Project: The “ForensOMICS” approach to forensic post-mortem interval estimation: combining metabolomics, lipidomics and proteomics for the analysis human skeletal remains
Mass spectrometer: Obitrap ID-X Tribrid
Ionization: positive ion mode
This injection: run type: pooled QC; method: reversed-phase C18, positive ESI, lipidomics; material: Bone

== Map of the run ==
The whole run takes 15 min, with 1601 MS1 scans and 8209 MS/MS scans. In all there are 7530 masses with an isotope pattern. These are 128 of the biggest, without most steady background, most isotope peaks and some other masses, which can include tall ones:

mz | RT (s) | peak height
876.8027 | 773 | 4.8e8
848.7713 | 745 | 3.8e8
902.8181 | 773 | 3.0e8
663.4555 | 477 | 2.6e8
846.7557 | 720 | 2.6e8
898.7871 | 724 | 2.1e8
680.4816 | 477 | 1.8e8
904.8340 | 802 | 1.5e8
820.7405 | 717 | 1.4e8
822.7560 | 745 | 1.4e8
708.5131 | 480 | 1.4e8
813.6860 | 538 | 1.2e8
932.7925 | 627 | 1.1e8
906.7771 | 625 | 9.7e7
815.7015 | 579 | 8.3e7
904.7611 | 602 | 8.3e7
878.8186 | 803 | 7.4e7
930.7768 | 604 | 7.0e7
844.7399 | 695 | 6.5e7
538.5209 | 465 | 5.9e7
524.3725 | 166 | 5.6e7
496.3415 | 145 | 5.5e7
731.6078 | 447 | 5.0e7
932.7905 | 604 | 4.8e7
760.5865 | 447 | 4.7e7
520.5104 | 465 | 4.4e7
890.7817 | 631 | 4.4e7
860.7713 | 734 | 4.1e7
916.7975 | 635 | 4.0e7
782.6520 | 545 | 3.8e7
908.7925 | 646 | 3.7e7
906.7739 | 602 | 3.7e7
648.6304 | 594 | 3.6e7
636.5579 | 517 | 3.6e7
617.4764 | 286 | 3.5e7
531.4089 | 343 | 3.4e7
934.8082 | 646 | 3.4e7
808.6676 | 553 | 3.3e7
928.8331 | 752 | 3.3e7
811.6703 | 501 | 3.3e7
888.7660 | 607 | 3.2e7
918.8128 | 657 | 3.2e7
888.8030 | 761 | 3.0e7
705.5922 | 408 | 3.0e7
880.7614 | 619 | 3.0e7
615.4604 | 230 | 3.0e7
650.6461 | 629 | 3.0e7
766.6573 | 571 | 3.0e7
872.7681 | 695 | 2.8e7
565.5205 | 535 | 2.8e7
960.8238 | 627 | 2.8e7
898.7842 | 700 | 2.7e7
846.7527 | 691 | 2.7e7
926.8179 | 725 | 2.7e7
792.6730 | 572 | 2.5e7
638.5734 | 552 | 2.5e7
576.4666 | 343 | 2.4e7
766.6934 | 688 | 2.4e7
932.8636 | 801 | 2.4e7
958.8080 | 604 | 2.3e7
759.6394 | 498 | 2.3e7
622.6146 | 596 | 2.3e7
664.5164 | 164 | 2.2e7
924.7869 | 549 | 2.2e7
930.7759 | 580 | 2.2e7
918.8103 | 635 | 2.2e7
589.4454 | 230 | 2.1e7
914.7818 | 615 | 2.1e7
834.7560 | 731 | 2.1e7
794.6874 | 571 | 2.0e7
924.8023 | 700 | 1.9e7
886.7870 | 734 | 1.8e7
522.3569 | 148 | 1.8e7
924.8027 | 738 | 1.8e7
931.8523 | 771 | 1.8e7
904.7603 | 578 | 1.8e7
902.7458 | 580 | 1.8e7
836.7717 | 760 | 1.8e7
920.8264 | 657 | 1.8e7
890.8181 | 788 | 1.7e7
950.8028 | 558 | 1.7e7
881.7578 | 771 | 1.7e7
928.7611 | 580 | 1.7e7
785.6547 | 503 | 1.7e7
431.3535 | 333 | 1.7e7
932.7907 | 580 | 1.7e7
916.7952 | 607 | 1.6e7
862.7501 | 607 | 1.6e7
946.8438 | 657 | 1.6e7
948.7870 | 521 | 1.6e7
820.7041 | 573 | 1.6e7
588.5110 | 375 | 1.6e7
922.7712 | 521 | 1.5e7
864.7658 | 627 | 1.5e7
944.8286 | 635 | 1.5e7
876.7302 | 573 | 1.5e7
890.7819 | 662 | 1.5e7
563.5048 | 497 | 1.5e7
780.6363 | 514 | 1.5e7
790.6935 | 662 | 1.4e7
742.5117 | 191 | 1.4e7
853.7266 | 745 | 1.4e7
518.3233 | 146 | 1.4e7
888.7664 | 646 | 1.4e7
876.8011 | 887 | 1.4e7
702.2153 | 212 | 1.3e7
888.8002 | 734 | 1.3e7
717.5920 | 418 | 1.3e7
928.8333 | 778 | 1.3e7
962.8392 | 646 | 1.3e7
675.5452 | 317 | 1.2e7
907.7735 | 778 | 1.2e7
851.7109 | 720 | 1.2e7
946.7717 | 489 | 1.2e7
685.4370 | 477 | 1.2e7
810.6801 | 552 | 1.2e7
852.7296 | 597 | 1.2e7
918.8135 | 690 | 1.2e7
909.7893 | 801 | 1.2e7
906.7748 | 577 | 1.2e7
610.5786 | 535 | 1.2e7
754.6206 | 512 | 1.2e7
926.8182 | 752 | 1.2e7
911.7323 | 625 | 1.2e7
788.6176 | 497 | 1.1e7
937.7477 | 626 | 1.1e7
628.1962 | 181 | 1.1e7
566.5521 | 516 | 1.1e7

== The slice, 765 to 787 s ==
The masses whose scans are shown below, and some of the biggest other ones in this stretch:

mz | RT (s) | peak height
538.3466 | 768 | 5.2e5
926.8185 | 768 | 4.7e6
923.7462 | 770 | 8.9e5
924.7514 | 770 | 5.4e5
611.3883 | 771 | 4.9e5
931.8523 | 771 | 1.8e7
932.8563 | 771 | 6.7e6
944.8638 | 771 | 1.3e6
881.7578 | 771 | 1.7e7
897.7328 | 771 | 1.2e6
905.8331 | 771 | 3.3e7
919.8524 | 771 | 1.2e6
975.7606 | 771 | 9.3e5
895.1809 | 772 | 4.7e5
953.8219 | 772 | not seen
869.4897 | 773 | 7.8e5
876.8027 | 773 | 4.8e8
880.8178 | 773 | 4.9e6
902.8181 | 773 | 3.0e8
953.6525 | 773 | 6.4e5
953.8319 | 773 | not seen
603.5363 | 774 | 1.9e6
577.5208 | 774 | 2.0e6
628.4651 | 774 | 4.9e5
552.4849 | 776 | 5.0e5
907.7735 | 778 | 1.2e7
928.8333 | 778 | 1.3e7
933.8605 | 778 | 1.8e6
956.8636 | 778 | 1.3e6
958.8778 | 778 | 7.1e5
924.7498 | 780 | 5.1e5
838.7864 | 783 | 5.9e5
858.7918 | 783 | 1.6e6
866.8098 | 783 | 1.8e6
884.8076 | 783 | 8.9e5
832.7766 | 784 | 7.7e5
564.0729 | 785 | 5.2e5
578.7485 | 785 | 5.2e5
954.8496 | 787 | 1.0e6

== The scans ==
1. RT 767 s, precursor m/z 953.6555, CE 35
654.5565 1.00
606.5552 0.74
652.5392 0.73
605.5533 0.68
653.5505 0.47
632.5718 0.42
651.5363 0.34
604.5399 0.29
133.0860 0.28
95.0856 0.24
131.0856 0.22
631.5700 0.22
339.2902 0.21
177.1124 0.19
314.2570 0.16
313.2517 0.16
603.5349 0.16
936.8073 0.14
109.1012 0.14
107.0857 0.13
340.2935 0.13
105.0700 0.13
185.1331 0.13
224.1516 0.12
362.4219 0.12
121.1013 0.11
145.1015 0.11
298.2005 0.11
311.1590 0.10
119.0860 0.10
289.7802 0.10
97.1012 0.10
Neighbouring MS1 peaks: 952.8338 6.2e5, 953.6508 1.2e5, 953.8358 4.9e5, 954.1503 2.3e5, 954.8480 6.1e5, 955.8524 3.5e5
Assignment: Fragments with one fitting formula: 145.1015 C11H13+, 131.0856 C10H11+, 121.1013 C9H13+, 119.0860 C9H11+, 109.1012 C8H13+, 107.0857 C8H11+, 105.0700 C8H9+, 97.1012 C7H13+, 95.0856 C7H11+. The spectrum may be mixed.

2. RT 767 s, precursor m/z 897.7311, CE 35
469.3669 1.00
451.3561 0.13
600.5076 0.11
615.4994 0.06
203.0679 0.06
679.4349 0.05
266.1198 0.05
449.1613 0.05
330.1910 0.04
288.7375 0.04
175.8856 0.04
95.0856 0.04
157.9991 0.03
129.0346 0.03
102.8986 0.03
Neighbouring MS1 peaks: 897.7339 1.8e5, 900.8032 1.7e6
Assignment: Ion formula probably C55H102KO6+.
Peaks: 615.4994 C39H67O5+; 203.0679 C7H16KO4+

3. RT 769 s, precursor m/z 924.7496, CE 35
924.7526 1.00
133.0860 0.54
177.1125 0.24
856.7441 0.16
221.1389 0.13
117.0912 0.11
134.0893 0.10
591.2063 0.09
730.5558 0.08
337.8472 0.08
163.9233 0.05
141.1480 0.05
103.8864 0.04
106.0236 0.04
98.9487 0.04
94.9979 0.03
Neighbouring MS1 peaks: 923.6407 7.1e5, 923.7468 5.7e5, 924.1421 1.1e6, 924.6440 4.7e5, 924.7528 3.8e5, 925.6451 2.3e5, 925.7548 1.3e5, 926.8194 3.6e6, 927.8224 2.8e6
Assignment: Fragments with one fitting formula: 117.0912 C6H13O2+. The spectrum may be mixed.

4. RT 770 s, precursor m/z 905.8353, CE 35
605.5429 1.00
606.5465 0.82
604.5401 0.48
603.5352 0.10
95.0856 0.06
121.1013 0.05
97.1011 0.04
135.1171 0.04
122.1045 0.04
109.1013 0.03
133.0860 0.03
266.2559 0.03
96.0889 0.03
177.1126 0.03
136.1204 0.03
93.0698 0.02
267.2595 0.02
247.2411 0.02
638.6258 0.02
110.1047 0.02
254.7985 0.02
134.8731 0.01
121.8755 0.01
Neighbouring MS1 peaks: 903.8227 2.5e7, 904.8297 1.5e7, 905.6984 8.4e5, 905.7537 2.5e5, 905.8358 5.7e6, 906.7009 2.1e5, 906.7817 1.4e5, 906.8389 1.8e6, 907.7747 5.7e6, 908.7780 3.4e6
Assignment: Ion formula C57H110NO6+; adduct and structure open. What was isolated is the M+1 isotope of that ion. (p = 0.96)

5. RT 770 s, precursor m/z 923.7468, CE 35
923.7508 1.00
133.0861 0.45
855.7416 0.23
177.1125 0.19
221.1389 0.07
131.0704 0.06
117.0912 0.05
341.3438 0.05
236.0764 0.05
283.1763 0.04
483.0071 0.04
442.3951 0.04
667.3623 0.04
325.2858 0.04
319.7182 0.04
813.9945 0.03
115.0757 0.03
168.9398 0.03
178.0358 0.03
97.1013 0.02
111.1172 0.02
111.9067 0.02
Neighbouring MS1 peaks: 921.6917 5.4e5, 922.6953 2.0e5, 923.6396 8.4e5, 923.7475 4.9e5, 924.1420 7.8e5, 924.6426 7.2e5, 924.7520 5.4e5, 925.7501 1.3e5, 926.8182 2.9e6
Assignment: Ion formula probably C57H104KO6+. The spectrum may be mixed.
Peaks: 923.7508 C57H104KO6+ (precursor); 855.7416 C55H99O6+ (C2H5K lost); 131.0704 C6H11O3+; 117.0912 C6H13O2+; 115.0757 C6H11O2+; 111.1172 C8H15+; 97.1013 C7H13+

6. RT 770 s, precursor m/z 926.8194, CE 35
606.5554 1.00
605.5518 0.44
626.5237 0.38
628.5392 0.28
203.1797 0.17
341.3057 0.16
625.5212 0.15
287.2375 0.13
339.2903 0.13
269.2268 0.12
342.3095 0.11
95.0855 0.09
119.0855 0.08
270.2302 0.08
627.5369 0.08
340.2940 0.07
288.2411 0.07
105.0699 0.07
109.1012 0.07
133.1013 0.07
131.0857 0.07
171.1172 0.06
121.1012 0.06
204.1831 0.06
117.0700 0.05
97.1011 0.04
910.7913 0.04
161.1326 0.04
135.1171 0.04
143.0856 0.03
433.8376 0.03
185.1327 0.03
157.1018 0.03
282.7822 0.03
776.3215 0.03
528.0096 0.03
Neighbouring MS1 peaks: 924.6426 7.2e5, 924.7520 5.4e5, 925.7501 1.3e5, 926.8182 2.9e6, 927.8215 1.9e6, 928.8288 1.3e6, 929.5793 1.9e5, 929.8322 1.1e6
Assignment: Ion formula C59H108NO6+; adduct and structure open.

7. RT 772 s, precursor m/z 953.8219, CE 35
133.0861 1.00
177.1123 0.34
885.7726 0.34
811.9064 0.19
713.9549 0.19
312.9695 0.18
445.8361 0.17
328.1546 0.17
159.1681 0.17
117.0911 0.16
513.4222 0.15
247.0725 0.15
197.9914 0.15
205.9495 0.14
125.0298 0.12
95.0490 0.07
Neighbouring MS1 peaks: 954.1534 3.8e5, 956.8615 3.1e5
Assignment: Fragments with one fitting formula: 117.0911 C6H13O2+, 95.0490 C6H7O+.

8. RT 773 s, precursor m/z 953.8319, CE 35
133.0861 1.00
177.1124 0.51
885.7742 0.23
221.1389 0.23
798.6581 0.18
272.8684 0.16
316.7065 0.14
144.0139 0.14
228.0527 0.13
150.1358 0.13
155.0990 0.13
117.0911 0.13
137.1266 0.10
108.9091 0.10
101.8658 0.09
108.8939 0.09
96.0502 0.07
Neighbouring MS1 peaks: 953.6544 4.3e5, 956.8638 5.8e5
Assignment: Fragments with one fitting formula: 117.0911 C6H13O2+.

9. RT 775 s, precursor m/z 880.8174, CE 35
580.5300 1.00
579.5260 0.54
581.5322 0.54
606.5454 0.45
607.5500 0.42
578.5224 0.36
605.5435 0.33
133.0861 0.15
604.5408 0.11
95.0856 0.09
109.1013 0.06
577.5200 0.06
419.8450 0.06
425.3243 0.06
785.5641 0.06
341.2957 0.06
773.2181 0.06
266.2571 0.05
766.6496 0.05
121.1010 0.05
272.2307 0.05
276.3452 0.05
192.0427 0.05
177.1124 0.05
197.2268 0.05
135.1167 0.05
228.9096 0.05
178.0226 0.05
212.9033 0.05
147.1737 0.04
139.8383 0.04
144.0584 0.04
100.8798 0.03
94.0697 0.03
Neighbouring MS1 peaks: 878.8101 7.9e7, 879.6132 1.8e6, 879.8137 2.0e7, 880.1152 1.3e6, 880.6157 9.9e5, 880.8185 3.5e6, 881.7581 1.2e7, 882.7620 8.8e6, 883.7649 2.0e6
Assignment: Fragments with one fitting formula: 121.1010 C9H13+, 109.1013 C8H13+, 95.0856 C7H11+.

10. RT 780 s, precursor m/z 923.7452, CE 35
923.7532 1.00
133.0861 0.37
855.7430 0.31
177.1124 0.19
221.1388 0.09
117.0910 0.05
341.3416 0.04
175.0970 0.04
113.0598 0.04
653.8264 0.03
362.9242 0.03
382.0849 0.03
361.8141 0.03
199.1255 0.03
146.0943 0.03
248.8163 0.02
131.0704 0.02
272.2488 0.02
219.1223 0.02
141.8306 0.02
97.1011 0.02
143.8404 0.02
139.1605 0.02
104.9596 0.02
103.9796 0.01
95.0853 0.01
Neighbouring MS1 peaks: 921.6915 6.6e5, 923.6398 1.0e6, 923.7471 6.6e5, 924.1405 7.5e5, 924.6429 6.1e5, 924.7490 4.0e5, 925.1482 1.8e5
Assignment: Fragments with one fitting formula: 131.0704 C6H11O3+, 117.0910 C6H13O2+, 113.0598 C6H9O2+, 97.1011 C7H13+. The spectrum may be mixed.

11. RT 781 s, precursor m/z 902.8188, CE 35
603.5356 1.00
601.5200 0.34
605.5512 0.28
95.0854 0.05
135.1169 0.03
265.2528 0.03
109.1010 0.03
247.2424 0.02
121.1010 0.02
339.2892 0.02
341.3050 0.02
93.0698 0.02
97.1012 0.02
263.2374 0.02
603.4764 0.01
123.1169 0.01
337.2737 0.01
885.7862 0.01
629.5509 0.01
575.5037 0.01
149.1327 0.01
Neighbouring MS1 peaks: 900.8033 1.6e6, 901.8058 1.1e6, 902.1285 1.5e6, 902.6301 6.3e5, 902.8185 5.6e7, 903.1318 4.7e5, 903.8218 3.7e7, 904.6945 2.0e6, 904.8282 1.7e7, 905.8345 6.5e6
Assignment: [M+NH4]+ of TG 54:3, C57H104O6 (rule-based lipid annotation).
Peaks: 605.5512 C39H73O4+; 603.5356 C39H71O4+; 601.5200 C39H69O4+; 95.0854 C7H11+

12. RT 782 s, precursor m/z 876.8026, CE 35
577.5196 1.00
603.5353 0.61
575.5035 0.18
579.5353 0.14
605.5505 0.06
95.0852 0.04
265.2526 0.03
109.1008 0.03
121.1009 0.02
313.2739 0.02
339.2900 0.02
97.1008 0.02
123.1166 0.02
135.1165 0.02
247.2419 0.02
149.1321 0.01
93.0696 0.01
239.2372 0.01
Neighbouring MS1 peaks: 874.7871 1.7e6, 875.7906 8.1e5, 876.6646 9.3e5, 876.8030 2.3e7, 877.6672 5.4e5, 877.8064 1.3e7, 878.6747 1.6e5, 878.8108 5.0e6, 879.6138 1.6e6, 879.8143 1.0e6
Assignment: [M+NH4]+ of TG 52:2, C55H102O6 (rule-based lipid annotation).
Peaks: 605.5505 C39H73O4+; 603.5353 C39H71O4+; 579.5353 C37H71O4+; 577.5196 C37H69O4+; 575.5035 C37H67O4+; 95.0852 C7H11+

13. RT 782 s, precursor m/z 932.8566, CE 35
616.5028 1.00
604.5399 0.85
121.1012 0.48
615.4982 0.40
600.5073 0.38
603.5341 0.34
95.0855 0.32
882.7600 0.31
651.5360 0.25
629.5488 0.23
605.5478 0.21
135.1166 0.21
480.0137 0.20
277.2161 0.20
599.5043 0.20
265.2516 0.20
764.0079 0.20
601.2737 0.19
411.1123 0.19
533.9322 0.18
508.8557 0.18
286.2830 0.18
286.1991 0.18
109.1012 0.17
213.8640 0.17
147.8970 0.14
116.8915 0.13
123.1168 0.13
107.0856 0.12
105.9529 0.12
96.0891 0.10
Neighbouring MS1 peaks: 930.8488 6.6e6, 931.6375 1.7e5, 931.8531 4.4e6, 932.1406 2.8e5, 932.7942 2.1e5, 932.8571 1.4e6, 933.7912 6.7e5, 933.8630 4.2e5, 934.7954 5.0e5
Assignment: Ion formula C59H112NO6+; adduct and structure open. What was isolated is the M+2 isotope of that ion.

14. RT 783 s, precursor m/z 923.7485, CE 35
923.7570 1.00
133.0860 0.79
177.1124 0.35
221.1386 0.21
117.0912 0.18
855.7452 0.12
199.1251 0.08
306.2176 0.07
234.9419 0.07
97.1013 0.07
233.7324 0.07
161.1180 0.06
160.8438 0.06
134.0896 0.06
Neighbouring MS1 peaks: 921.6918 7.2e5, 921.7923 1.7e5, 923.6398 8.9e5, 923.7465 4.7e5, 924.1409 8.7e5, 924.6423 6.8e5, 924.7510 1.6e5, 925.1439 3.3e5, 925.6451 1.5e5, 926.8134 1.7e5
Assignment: Fragments with one fitting formula: 161.1180 C8H17O3+, 117.0912 C6H13O2+, 97.1013 C7H13+. The spectrum may be mixed.

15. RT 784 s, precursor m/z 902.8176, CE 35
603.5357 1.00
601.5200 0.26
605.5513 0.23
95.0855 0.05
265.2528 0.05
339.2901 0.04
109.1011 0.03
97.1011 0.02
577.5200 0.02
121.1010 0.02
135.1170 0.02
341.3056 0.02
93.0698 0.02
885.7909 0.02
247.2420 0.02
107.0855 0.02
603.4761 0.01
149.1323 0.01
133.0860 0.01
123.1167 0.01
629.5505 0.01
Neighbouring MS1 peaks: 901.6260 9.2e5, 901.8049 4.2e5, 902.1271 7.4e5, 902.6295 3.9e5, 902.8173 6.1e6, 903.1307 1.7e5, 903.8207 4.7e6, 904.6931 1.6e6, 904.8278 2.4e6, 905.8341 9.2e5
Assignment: Level 3: TG 54:3 | C57H104O6 | [M+NH4]+.
Peaks: 605.5513 C39H73O4+; 603.5357 C39H71O4+; 601.5200 C39H69O4+; 339.2901 C21H39O3+; 265.2528 C18H33O+; 95.0855 C7H11+

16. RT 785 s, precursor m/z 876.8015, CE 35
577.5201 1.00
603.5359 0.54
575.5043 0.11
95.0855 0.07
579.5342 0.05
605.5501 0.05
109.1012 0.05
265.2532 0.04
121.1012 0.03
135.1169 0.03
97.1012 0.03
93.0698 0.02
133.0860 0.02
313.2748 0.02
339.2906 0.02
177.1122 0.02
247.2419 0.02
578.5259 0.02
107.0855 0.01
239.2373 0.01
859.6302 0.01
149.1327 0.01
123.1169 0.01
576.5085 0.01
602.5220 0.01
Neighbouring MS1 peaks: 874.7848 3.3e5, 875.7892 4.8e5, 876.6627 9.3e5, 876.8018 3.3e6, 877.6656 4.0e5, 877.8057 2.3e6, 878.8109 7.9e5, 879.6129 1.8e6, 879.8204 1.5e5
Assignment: triacylglycerol; TG 52:2; C55H102O6; [M+NH4]+. Only the total of carbons and double bonds is known.
Peaks: 605.5501 C39H73O4+; 603.5359 C39H71O4+; 579.5342 C37H71O4+; 577.5201 C37H69O4+; 575.5043 C37H67O4+; 109.1012 C8H13+; 95.0855 C7H11+

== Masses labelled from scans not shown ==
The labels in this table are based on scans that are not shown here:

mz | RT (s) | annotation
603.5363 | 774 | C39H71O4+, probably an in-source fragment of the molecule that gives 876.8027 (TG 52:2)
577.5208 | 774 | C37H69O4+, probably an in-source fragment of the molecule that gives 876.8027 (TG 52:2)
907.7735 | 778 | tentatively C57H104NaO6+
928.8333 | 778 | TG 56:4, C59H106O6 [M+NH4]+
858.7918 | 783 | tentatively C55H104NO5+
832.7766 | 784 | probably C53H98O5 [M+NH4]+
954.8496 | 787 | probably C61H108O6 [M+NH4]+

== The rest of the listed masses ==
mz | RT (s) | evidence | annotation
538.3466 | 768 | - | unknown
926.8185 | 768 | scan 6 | probably C59H108NO6+
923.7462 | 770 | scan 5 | tentatively C57H104KO6+ (the spectrum may be mixed)
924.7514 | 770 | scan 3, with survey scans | probably an isotope peak of 923.7462
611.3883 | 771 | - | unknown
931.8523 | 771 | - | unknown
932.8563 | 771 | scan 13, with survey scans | probably an isotope peak of 931.8523
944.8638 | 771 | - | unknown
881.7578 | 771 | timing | probably [M+Na]+ of the molecule that gives 876.8027 (TG 52:2)
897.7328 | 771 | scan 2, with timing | probably [M+K]+ of the molecule that gives 876.8027 (TG 52:2)
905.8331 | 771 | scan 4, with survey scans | probably an isotope peak of 902.8181
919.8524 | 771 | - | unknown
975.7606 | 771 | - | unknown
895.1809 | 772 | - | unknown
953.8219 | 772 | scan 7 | unknown
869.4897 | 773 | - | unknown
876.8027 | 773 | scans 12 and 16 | TG 52:2, C55H102O6 [M+NH4]+
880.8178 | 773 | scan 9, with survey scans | probably an isotope peak of 876.8027
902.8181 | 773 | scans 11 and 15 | TG 54:3, C57H104O6 [M+NH4]+
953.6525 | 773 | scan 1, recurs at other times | unknown (perhaps background, or a peak's tail)
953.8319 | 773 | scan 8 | unknown
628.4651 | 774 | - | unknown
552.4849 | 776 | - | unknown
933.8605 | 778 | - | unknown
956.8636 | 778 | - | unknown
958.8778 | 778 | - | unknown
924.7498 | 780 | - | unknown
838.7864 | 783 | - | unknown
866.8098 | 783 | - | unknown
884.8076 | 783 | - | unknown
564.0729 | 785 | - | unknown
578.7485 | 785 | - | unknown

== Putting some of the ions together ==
- At 773 s, 5 masses probably come from one molecule, TG 52:2 (C55H102O6): 876.8027 [M+NH4]+, 881.7578 [M+Na]+, 897.7328 [M+K]+, 577.5208 fragment and 603.5363 fragment.